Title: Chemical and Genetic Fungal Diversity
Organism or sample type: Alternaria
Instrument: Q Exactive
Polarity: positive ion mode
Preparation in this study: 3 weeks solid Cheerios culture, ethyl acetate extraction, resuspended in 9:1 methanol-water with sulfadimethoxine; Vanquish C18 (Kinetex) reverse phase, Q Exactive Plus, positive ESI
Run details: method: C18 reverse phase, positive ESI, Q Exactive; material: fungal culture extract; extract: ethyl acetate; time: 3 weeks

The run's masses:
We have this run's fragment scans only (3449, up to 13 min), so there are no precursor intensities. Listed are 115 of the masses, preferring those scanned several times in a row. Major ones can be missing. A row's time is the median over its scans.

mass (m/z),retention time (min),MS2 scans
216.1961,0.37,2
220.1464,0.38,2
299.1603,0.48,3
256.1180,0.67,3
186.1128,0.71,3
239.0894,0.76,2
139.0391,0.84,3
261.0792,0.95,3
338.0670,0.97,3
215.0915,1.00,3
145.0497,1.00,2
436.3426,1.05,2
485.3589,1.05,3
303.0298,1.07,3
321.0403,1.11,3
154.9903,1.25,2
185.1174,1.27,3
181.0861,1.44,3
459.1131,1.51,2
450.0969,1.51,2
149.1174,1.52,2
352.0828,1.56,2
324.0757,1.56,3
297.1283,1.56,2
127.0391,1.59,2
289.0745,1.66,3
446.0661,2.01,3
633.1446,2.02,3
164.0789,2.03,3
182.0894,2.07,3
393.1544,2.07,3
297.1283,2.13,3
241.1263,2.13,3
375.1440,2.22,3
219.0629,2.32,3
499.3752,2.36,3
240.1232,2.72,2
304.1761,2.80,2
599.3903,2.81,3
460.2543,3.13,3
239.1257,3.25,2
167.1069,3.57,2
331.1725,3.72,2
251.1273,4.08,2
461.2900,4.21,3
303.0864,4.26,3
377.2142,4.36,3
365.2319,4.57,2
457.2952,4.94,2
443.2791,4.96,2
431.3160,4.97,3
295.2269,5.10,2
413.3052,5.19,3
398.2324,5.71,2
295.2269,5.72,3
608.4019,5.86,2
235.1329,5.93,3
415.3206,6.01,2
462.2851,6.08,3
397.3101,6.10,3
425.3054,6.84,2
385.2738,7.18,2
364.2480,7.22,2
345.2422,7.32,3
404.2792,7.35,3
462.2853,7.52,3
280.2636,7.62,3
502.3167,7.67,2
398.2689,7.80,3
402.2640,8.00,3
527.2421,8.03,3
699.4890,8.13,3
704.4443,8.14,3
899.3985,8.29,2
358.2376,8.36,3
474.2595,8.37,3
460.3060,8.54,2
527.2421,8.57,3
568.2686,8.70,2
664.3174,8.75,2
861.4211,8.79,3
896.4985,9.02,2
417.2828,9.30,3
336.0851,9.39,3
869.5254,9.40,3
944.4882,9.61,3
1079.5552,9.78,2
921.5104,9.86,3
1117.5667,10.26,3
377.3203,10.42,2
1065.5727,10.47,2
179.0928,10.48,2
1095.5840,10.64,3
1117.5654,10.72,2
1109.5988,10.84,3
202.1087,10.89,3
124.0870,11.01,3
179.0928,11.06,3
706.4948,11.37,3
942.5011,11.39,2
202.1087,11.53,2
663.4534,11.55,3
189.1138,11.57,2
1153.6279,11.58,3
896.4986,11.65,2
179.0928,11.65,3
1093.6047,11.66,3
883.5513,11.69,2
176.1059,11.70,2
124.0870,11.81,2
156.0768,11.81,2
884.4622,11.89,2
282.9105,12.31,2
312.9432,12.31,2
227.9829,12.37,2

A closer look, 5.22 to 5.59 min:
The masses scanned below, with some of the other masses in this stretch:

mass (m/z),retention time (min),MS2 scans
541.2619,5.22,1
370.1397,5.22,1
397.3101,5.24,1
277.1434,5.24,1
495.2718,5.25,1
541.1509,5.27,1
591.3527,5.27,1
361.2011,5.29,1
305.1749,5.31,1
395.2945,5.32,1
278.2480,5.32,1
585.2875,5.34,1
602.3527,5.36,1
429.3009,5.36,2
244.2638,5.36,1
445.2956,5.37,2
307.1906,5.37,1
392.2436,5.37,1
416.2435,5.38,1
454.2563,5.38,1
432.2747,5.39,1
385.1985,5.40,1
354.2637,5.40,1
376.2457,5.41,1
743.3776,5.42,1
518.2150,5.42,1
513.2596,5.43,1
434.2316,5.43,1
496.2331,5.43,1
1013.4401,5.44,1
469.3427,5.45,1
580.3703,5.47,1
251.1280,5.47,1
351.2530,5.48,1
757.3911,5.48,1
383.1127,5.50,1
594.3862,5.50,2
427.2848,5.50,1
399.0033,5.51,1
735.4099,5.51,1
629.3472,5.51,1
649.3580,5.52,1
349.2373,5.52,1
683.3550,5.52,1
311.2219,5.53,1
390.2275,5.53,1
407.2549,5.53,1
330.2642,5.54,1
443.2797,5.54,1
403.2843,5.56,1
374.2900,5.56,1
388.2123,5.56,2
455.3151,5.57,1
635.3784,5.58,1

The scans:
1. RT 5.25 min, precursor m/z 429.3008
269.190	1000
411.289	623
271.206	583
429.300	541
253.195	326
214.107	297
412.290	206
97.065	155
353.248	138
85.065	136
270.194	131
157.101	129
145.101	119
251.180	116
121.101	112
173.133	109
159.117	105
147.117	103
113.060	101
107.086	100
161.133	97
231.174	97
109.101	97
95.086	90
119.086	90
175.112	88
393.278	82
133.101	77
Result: Ion formula C27H41O4+; adduct and structure open. Likely class: Steroids and steroid derivatives.
Assigned peaks: 429.300: precursor; 411.289: C27H39O3+ (loss of H2O); 393.278: C27H37O2+ (loss of 2 H2O); 353.248: C24H33O2+ (loss of C3H8O2); 271.206: C19H27O+; 269.190: C19H25O+; 253.195: C19H25+; 251.180: C19H23+; 231.174: C16H23O+; 175.112: C12H15O+; 173.133: C13H17+; 161.133: C12H17+; 159.117: C12H15+; 157.101: C12H13+; 147.117: C11H15+; 145.101: C11H13+; 133.101: C10H13+; 121.101: C9H13+; 119.086: C9H11+; 113.060: C6H9O2+; 109.101: C8H13+; 107.086: C8H11+; 97.065: C6H9O+; 95.086: C7H11+; 85.065: C5H9O+

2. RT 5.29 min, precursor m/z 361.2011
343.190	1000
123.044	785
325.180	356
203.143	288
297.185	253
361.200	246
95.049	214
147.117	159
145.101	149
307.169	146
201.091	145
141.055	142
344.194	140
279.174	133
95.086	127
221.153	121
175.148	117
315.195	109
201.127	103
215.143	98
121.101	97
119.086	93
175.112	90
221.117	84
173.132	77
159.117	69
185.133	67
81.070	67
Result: Ion formula C21H29O5+; adduct and structure open. Likely class: Prenol lipids.
Assigned peaks: 361.200: precursor; 343.190: C21H27O4+ (loss of H2O); 325.180: C21H25O3+ (loss of 2 H2O); 315.195: C20H27O3+ (loss of CH2O2); 307.169: C21H23O2+ (loss of 3 H2O); 297.185: C20H25O2+ (loss of CH2O2 + H2O); 279.174: C20H23O+; 221.153: C14H21O2+; 221.117: C13H17O3+; 215.143: C15H19O+; 203.143: C14H19O+; 201.127: C14H17O+; 201.091: C13H13O2+; 185.133: C14H17+; 175.148: C13H19+; 175.112: C12H15O+; 173.132: C13H17+; 159.117: C12H15+; 147.117: C11H15+; 145.101: C11H13+; 141.055: C7H9O3+; 123.044: C7H7O2+; 121.101: C9H13+; 119.086: C9H11+; 95.086: C7H11+; 95.049: C6H7O+; 81.070: C6H9+

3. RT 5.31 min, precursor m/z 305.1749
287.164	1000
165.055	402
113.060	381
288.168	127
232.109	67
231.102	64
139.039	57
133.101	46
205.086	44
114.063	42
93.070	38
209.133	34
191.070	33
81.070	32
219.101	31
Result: Ion formula C18H25O4+; adduct and structure open.
Assigned peaks: 287.164: C18H23O3+ (loss of H2O); 231.102: C14H15O3+ (loss of C4H10O); 205.086: C12H13O3+; 165.055: C9H9O3+; 139.039: C7H7O3+; 133.101: C10H13+; 113.060: C6H9O2+

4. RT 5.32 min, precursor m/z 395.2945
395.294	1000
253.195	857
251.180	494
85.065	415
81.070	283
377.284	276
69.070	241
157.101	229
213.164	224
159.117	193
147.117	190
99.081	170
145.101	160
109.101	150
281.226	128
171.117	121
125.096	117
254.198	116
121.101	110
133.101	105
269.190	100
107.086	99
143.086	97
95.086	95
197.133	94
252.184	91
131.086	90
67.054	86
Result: Ion formula C27H39O2+; adduct and structure open. Likely class: Steroids and steroid derivatives.
Assigned peaks: 395.294: precursor; 377.284: C27H37O+ (loss of H2O); 281.226: C21H29+; 269.190: C19H25O+; 253.195: C19H25+; 251.180: C19H23+; 213.164: C16H21+; 197.133: C15H17+; 171.117: C13H15+; 159.117: C12H15+; 157.101: C12H13+; 147.117: C11H15+; 145.101: C11H13+; 143.086: C11H11+; 133.101: C10H13+; 131.086: C10H11+; 125.096: C8H13O+; 121.101: C9H13+; 109.101: C8H13+; 107.086: C8H11+; 99.081: C6H11O+; 95.086: C7H11+; 85.065: C5H9O+; 81.070: C6H9+; 69.070: C5H9+; 67.054: C5H7+

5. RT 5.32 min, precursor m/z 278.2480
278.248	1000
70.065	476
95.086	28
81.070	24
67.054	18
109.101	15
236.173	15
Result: Ion C18H32NO+, likely [M+H]+ of C18H31NO; structure open.
Assigned peaks: 278.248: precursor; 95.086: C7H11+; 81.070: C6H9+; 70.065: C4H8N+

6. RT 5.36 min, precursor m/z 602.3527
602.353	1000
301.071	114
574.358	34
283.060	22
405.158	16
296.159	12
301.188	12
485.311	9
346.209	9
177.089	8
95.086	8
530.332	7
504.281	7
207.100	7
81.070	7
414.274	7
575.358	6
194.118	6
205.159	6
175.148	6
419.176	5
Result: Ion C29H49N5NaO7+, likely [M+Na]+ of C29H49N5O7; structure open. Likely class: Peptidomimetics.
Assigned peaks: 602.353: precursor; 574.358: C28H49N5NaO6+ (loss of CO); 530.332: C26H45N5NaO5+ (loss of C3H4O2); 346.209: C14H28N5O5+; 296.159: C12H23N3NaO4+; 283.060: C16H11O5+; 207.100: C10H16NaO3+; 205.159: C14H21O+; 194.118: C11H16NO2+; 177.089: C9H14NaO2+; 175.148: C13H19+; 95.086: C7H11+; 81.070: C6H9+

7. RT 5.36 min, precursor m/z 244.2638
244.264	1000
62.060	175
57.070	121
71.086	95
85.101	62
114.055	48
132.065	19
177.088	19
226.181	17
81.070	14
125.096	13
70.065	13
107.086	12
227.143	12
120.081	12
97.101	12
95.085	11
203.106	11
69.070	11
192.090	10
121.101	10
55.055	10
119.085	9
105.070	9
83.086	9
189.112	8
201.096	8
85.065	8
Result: Ion C15H34NO+, likely [M+H]+ of C15H33NO; structure open.
Assigned peaks: 244.264: precursor; 97.101: C7H13+; 95.085: C7H11+; 85.101: C6H13+; 85.065: C5H9O+; 83.086: C6H11+; 81.070: C6H9+; 71.086: C5H11+; 70.065: C4H8N+; 69.070: C5H9+; 62.060: C2H8NO+; 57.070: C4H9+; 55.055: C4H7+
Possible structures for C15H33NO [M+H]+ (probability): 2-(tridecan-2-ylamino)ethanol, CCCCCCCCCCCC(C)NCCO: 22%; other: 78%

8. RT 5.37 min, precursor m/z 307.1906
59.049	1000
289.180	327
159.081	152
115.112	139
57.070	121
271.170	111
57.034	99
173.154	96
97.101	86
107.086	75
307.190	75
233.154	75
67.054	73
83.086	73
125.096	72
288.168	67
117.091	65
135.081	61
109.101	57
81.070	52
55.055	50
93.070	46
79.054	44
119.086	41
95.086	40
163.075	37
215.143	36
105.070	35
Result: Ion formula C18H27O4+; adduct and structure open.
Assigned peaks: 307.190: precursor; 289.180: C18H25O3+ (loss of H2O); 271.170: C18H23O2+ (loss of 2 H2O); 233.154: C15H21O2+ (loss of C3H6O2); 173.154: C10H21O2+; 159.081: C11H11O+; 135.081: C9H11O+; 125.096: C8H13O+; 119.086: C9H11+; 117.091: C6H13O2+; 115.112: C7H15O+; 109.101: C8H13+; 107.086: C8H11+; 97.101: C7H13+; 93.070: C7H9+; 83.086: C6H11+; 81.070: C6H9+; 79.054: C6H7+; 67.054: C5H7+; 59.049: C3H7O+; 57.070: C4H9+; 57.034: C3H5O+; 55.055: C4H7+

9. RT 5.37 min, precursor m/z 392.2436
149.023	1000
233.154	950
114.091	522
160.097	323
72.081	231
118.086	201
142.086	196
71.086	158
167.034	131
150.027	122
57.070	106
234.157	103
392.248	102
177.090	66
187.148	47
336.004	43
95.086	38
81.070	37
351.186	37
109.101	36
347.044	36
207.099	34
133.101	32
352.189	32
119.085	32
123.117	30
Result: Ion C22H34NO5+, likely [M+H]+ of C22H33NO5; structure open.
Assigned peaks: 233.154: C15H21O2+; 187.148: C14H19+; 167.034: C8H7O4+; 160.097: C7H14NO3+; 149.023: C8H5O3+; 142.086: C7H12NO2+; 118.086: C5H12NO2+; 114.091: C6H12NO+; 72.081: C4H10N+; 71.086: C5H11+; 57.070: C4H9+
Possible structures for C22H33NO5 [M+H]+ (probability): Berkedrimane A, CC(=O)NC(C(=O)OC1CCC(C)(C)C2CC=C3C(=O)OCC3C12C)C(C)C: 24%; other: 76%

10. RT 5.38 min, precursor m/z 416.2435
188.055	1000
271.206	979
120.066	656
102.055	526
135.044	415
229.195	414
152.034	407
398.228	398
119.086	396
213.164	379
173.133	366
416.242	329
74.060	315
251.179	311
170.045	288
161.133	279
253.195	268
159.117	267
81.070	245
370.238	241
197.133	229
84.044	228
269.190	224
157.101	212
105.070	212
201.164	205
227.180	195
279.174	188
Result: Ion formula C24H34NO5+; adduct and structure open.
Assigned peaks: 416.242: precursor; 370.238: C23H32NO3+ (loss of CH2O2); 279.174: C20H23O+; 271.206: C19H27O+; 269.190: C19H25O+; 253.195: C19H25+; 251.179: C19H23+; 229.195: C17H25+; 227.180: C17H23+; 213.164: C16H21+; 201.164: C15H21+; 197.133: C15H17+; 188.055: C7H10NO5+; 173.133: C13H17+; 170.045: C7H8NO4+; 161.133: C12H17+; 159.117: C12H15+; 157.101: C12H13+; 152.034: C7H6NO3+; 135.044: C8H7O2+; 120.066: C4H10NO3+; 119.086: C9H11+; 105.070: C8H9+; 102.055: C4H8NO2+; 84.044: C4H6NO+; 81.070: C6H9+; 74.060: C3H8NO+

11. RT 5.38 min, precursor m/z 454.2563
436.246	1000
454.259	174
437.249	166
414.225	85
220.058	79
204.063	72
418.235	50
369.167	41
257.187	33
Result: Ion C25H37NNaO5+, likely [M+Na]+ of C25H37NO5; structure open.
Assigned peaks: 454.259: precursor; 436.246: C25H35NNaO4+ (loss of H2O); 414.225: C22H33NNaO5+ (loss of C3H4); 369.167: C20H26NaO5+ (loss of C5H11N); 220.058: C9H11NNaO4+; 204.063: C9H11NNaO3+

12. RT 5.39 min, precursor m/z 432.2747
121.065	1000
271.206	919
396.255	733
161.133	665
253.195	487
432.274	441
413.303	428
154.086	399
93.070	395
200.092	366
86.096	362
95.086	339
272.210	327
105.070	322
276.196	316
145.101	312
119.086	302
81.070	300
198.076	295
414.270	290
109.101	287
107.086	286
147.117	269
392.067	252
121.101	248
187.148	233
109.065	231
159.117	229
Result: Elutes with scan 11, and together they fit one molecule, C25H37NO5, as [M+Na]+ there and [M+H]+ here. That would make the ion C25H38NO5+.
Assigned peaks: 432.274: precursor; 396.255: C25H34NO3+ (loss of 2 H2O); 276.196: C17H26NO2+; 271.206: C19H27O+; 253.195: C19H25+; 200.092: C9H14NO4+; 198.076: C9H12NO4+; 187.148: C14H19+; 161.133: C12H17+; 159.117: C12H15+; 154.086: C8H12NO2+; 147.117: C11H15+; 145.101: C11H13+; 121.101: C9H13+; 121.065: C8H9O+; 119.086: C9H11+; 109.101: C8H13+; 109.065: C7H9O+; 107.086: C8H11+; 105.070: C8H9+; 95.086: C7H11+; 93.070: C7H9+; 86.096: C5H12N+; 81.070: C6H9+

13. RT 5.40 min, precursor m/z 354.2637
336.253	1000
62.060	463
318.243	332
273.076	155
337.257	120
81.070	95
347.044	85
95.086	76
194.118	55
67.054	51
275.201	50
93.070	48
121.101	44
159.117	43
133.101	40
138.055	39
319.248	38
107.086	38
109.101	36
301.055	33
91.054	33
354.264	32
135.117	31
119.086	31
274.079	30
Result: Ion C20H36NO4+, likely [M+H]+ of C20H35NO4; structure open.
Assigned peaks: 354.264: precursor; 336.253: C20H34NO3+ (loss of H2O); 318.243: C20H32NO2+ (loss of 2 H2O); 275.201: C18H27O2+; 194.118: C11H16NO2+; 159.117: C12H15+; 121.101: C9H13+; 95.086: C7H11+; 93.070: C7H9+; 81.070: C6H9+; 67.054: C5H7+; 62.060: C2H8NO+

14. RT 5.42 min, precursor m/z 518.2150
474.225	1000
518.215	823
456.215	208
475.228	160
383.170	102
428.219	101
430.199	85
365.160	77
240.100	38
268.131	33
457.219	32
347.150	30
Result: Ion formula C28H33NNaO7+; adduct and structure open. Likely class: Cytochalasans. May be an in-source fragment.
Assigned peaks: 518.215: precursor; 474.225: C27H33NNaO5+ (loss of CO2); 456.215: C27H31NNaO4+ (loss of CH2O3); 430.199: C25H29NNaO4+ (loss of C3H4O3); 428.219: C26H31NNaO3+ (loss of C2H2O4); 383.170: C20H26NNaO5+•; 365.160: C19H25O7+

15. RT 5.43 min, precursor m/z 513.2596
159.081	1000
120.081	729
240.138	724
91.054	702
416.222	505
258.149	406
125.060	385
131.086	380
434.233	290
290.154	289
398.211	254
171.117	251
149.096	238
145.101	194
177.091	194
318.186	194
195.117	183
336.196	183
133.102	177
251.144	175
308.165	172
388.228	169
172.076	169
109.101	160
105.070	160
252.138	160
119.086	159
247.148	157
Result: C28H33NO7, [M+NH4]+: Cytochalasine or an isomer (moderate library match). CC1CC=CC2C3OC3(C)C(C)C3C(Cc4ccccc4)NC(=O)C23OC(=O)OC=CC(C)(O)C1=O. Class: Cytochalasans.
Assigned peaks: 434.233: C27H32NO4+ (loss of CH5NO3); 416.222: C27H30NO3+; 398.211: C27H28NO2+; 388.228: C26H30NO2+; 336.196: C22H26NO2+; 318.186: C22H24NO+; 308.165: C20H22NO2+; 290.154: C20H20NO+; 258.149: C16H20NO2+; 247.148: C19H19+; 240.138: C16H18NO+; 195.117: C15H15+; 172.076: C11H10NO+; 171.117: C13H15+; 159.081: C11H11O+; 145.101: C11H13+; 131.086: C10H11+; 125.060: C7H9O2+; 120.081: C8H10N+; 119.086: C9H11+; 105.070: C8H9+; 91.054: C7H7+

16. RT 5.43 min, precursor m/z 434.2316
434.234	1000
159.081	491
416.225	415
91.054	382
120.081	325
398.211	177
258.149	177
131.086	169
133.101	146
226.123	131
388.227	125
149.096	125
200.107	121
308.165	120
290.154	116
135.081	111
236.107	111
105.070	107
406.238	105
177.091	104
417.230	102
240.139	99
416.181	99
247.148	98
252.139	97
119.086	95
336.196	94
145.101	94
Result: Ion formula C27H32NO4+; adduct and structure open. May be an in-source fragment.
Assigned peaks: 434.234: precursor; 406.238: C26H32NO3+ (loss of CO); 398.211: C27H28NO2+ (loss of 2 H2O); 388.227: C26H30NO2+ (loss of CH2O2); 336.196: C22H26NO2+ (loss of C5H6O2); 308.165: C20H22NO2+; 290.154: C20H20NO+; 258.149: C16H20NO2+; 252.139: C17H18NO+; 247.148: C19H19+; 240.139: C16H18NO+; 236.107: C16H14NO+; 226.123: C15H16NO+; 200.107: C13H14NO+; 177.091: C11H13O2+; 159.081: C11H11O+; 149.096: C10H13O+; 145.101: C11H13+; 135.081: C9H11O+; 133.101: C10H13+; 131.086: C10H11+; 120.081: C8H10N+; 119.086: C9H11+; 105.070: C8H9+; 91.054: C7H7+

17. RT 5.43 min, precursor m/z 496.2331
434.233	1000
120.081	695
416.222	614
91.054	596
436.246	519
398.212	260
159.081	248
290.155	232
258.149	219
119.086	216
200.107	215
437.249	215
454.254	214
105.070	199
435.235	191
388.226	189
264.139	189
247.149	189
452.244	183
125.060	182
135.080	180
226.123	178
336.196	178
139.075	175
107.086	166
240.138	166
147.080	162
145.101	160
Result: Comes out with scan 15, and the two masses fit one molecule, C28H33NO7, as [M+NH4]+ there and [M+H]+ here. [M+H]+ of C28H33NO7; probably Cytochalasine, CC1CC=CC2C3OC3(C)C(C)C3C(Cc4ccccc4)NC(=O)C23OC(=O)OC=CC(C)(O)C1=O or a near isomer.
Assigned peaks: 452.244: C27H34NO5+ (loss of CO2); 434.233: C27H32NO4+ (loss of CH2O3); 416.222: C27H30NO3+ (loss of CH4O4); 398.212: C27H28NO2+; 388.226: C26H30NO2+; 336.196: C22H26NO2+; 290.155: C20H20NO+; 264.139: C18H18NO+; 258.149: C16H20NO2+; 240.138: C16H18NO+; 226.123: C15H16NO+; 200.107: C13H14NO+; 159.081: C11H11O+; 147.080: C10H11O+; 145.101: C11H13+; 139.075: C8H11O2+; 135.080: C9H11O+; 125.060: C7H9O2+; 120.081: C8H10N+; 119.086: C9H11+; 107.086: C8H11+; 105.070: C8H9+; 91.054: C7H7+
Possible structures for C28H33NO7 [M+H]+ (probability): Cytochalasine, CC1CC=CC2C3OC3(C)C(C)C3C(Cc4ccccc4)NC(=O)C23OC(=O)OC=CC(C)(O)C1=O: 33%; CC1=C(C)C2C(Cc3ccccc3)NC(=O)C23OC(=O)OC=CC(C)(O)C(=O)C(C)CC=CC3C1O: 26%; other: 41%

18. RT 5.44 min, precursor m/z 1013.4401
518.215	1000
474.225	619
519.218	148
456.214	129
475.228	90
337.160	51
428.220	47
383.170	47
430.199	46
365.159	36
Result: Appears at about the same time as scan 17, and the two masses fit one molecule, C28H33NO7, as [M+H]+ there and [2M+Na]+ here. That would make the ion C56H66N2NaO14+.
Assigned peaks: 518.215: C28H33NNaO7+; 474.225: C27H33NNaO5+; 456.214: C27H31NNaO4+; 430.199: C25H29NNaO4+; 428.220: C26H31NNaO3+; 383.170: C19H27O8+

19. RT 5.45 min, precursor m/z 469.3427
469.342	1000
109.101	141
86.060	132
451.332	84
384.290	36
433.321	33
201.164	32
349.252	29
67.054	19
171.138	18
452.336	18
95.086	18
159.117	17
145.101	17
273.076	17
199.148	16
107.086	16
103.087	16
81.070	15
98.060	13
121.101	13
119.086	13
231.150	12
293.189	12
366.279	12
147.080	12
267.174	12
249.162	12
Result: Ion formula C29H45N2O3+; adduct and structure open.
Assigned peaks: 469.342: precursor; 451.332: C29H43N2O2+ (loss of H2O); 433.321: C29H41N2O+ (loss of 2 H2O); 384.290: C25H38NO2+ (loss of C4H7NO); 366.279: C25H36NO+; 349.252: C25H33O+; 293.189: C21H25O+; 267.174: C19H23O+; 231.150: C14H19N2O+; 201.164: C15H21+; 199.148: C15H19+; 171.138: C10H19O2+; 159.117: C12H15+; 147.080: C10H11O+; 145.101: C11H13+; 121.101: C9H13+; 119.086: C9H11+; 109.101: C8H13+; 107.086: C8H11+; 103.087: C4H11N2O+; 98.060: C5H8NO+; 95.086: C7H11+; 86.060: C4H8NO+; 81.070: C6H9+; 67.054: C5H7+

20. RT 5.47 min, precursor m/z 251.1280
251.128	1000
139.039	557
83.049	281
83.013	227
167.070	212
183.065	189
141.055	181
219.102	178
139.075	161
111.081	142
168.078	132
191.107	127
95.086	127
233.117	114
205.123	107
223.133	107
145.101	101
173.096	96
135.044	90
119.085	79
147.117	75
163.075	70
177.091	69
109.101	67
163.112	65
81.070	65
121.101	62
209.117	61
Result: Ion C14H19O4+, likely [M+H]+ of C14H18O4; structure open. Likely class: Pyrans.
Assigned peaks: 251.128: precursor; 233.117: C14H17O3+ (loss of H2O); 223.133: C13H19O3+ (loss of CO); 219.102: C13H15O3+ (loss of CH4O); 209.117: C12H17O3+ (loss of C2H2O); 205.123: C13H17O2+ (loss of CH2O2); 191.107: C12H15O2+ (loss of C2H4O2); 183.065: C9H11O4+ (loss of C5H8); 177.091: C11H13O2+ (loss of C3H6O2); 173.096: C12H13O+ (loss of C2H6O3); 168.078: C9H12O3+•; 167.070: C9H11O3+ (loss of C5H8O); 163.112: C11H15O+ (loss of C3H4O3); 163.075: C10H11O2+ (loss of C4H8O2); 147.117: C11H15+; 145.101: C11H13+; 141.055: C7H9O3+; 139.075: C8H11O2+; 139.039: C7H7O3+; 135.044: C8H7O2+; 121.101: C9H13+; 119.085: C9H11+; 111.081: C7H11O+; 109.101: C8H13+; 95.086: C7H11+; 83.049: C5H7O+; 83.013: C4H3O2+; 81.070: C6H9+
Possible structures (probability): CC=C(C)C1OC1(C)c1cc(OC)c(C)c(=O)o1 as [M+H]+ (in silico): 9%; COc1cc(C(C)(O)C=C(C)C(C)O)oc(=O)c1C as [M+H-H2O]+: 3%; other: 88%

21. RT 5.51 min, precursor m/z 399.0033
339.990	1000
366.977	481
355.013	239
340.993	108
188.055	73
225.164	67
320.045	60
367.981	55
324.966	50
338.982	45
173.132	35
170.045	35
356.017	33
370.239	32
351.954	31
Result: Ion C17H13Cl2O7+, likely [M+H]+ of C17H12Cl2O7; structure open. Likely class: Benzofurans.
Assigned peaks: 366.977: C16H9Cl2O6+ (loss of CH4O); 355.013: C16H13Cl2O5+ (loss of CO2); 339.990: C15H10Cl2O5+•; 338.982: C15H9Cl2O5+ (loss of C2H4O2); 324.966: C14H7Cl2O5+ (loss of C3H6O2)
Possible structures for C17H12Cl2O7 [M+H]+ (probability): Geodin, COC(=O)C1=CC(=O)C=C(OC)C12Oc1c(Cl)c(C)c(Cl)c(O)c1C2=O: 27%; COC(=O)C1=CC(=O)C=C(C)C12Oc1c(Cl)c(OC)c(Cl)c(O)c1C2=O (in silico): 4%; other: 69%

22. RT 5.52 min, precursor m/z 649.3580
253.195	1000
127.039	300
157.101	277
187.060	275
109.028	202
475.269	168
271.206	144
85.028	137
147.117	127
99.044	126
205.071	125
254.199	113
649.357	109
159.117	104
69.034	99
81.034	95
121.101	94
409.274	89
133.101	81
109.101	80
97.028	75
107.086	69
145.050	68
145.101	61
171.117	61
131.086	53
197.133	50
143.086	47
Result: Ion C35H53O11+, likely [M+H]+ of C35H52O11; structure open.
Assigned peaks: 649.357: precursor; 475.269: C27H39O7+; 409.274: C27H37O3+; 271.206: C19H27O+; 253.195: C19H25+; 205.071: C8H13O6+; 197.133: C15H17+; 187.060: C8H11O5+; 171.117: C13H15+; 159.117: C12H15+; 157.101: C12H13+; 147.117: C11H15+; 145.101: C11H13+; 145.050: C6H9O4+; 143.086: C11H11+; 133.101: C10H13+; 131.086: C10H11+; 127.039: C6H7O3+; 121.101: C9H13+; 109.101: C8H13+; 109.028: C6H5O2+; 107.086: C8H11+; 99.044: C5H7O2+; 97.028: C5H5O2+; 85.028: C4H5O2+; 81.034: C5H5O+; 69.034: C4H5O+

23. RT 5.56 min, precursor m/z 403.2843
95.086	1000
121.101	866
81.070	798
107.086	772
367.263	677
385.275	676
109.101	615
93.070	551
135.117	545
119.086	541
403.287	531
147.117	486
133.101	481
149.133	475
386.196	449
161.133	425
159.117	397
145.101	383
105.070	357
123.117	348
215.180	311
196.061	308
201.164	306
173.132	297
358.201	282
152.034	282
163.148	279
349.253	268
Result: Level 3: C25H38O4 | [M+H]+ | terpestacin or isomer | CC1=CCC2(C)C(=O)C(=O)C(=C(C)CO)C2CCC(C)C(O)CCC(C)=CCC1 Could also be CC1=CCC2(C)C(=O)C(O)=C(C(C)CO)C2CC=C(C)C(O)CCC(C)=CCC1.
Assigned peaks: 403.287: precursor; 385.275: C25H37O3+ (loss of H2O); 367.263: C25H35O2+ (loss of 2 H2O); 173.132: C13H17+; 161.133: C12H17+; 159.117: C12H15+; 149.133: C11H17+; 147.117: C11H15+; 145.101: C11H13+; 135.117: C10H15+; 133.101: C10H13+; 123.117: C9H15+; 121.101: C9H13+; 119.086: C9H11+; 109.101: C8H13+; 107.086: C8H11+; 105.070: C8H9+; 95.086: C7H11+; 93.070: C7H9+; 81.070: C6H9+

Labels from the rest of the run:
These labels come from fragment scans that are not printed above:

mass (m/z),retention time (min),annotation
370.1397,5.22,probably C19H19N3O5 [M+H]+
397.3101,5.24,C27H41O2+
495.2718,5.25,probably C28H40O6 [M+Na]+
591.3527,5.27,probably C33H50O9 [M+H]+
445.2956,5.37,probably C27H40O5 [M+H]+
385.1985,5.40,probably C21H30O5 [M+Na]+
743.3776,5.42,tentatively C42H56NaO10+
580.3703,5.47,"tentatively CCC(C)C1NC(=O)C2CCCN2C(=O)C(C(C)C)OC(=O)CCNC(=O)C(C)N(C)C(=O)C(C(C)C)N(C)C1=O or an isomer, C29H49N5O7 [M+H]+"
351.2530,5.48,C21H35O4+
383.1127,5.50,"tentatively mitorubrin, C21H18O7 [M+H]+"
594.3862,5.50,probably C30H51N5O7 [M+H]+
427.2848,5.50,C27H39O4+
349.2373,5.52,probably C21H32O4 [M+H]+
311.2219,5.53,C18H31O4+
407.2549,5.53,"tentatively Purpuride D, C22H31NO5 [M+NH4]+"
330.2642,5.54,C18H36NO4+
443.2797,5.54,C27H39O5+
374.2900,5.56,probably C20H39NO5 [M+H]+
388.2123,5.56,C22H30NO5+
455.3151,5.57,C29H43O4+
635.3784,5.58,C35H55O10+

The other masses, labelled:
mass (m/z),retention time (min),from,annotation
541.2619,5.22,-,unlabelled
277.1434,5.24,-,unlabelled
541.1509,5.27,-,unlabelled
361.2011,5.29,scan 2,C21H29O5+
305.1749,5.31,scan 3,C18H25O4+
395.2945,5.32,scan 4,C27H39O2+
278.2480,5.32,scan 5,probably C18H31NO [M+H]+
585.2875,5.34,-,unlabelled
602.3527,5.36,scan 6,probably C29H49N5O7 [M+Na]+
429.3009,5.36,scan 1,C27H41O4+
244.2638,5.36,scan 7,probably C15H33NO [M+H]+
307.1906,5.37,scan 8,C18H27O4+
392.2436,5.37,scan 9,probably C22H33NO5 [M+H]+
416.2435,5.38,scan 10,C24H34NO5+
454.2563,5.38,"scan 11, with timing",probably [M+Na]+ of the molecule that gives 432.2747 (C25H37NO5)
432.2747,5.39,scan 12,probably C25H37NO5 [M+H]+
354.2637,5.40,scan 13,probably C20H35NO4 [M+H]+
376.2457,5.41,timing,probably [M+Na]+ of the molecule that gives 354.2637 (C20H35NO4)
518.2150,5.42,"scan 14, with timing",probably [M+Na]+ of the molecule that gives 496.2331 (likely Cytochalasine or an isomer)
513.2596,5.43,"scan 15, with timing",probably [M+NH4]+ of the molecule that gives 496.2331 (likely Cytochalasine or an isomer)
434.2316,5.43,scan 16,C27H32NO4+
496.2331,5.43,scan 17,"likely Cytochalasine or an isomer, C28H33NO7 [M+H]+"
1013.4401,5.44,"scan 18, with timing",probably [2M+Na]+ of the molecule that gives 496.2331 (likely Cytochalasine or an isomer)
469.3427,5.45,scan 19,C29H45N2O3+
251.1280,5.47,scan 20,probably C14H18O4 [M+H]+
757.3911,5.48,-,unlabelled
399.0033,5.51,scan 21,probably C17H12Cl2O7 [M+H]+
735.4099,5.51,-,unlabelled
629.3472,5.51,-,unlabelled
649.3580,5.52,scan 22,probably C35H52O11 [M+H]+
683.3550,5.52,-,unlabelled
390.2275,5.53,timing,probably [M+H]+ of the molecule that gives 407.2549 (tentatively Purpuride D)
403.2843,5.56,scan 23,"tentatively terpestacin or an isomer, C25H38O4 [M+H]+"

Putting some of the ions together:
- At 5.39 min, 2 masses probably come from one molecule, C25H37NO5: 432.2747 [M+H]+ and 454.2563 [M+Na]+.
- At 5.40 min, 2 masses probably come from one molecule, C20H35NO4: 354.2637 [M+H]+ and 376.2457 [M+Na]+.
- At 5.43 min, 4 masses probably come from one molecule, likely Cytochalasine or an isomer (C28H33NO7): 496.2331 [M+H]+, 518.2150 [M+Na]+, 513.2596 [M+NH4]+ and 1013.4401 [2M+Na]+.
- At 5.53 min, 2 masses probably come from one molecule, tentatively Purpuride D (C22H31NO5): 407.2549 [M+NH4]+ and 390.2275 [M+H]+.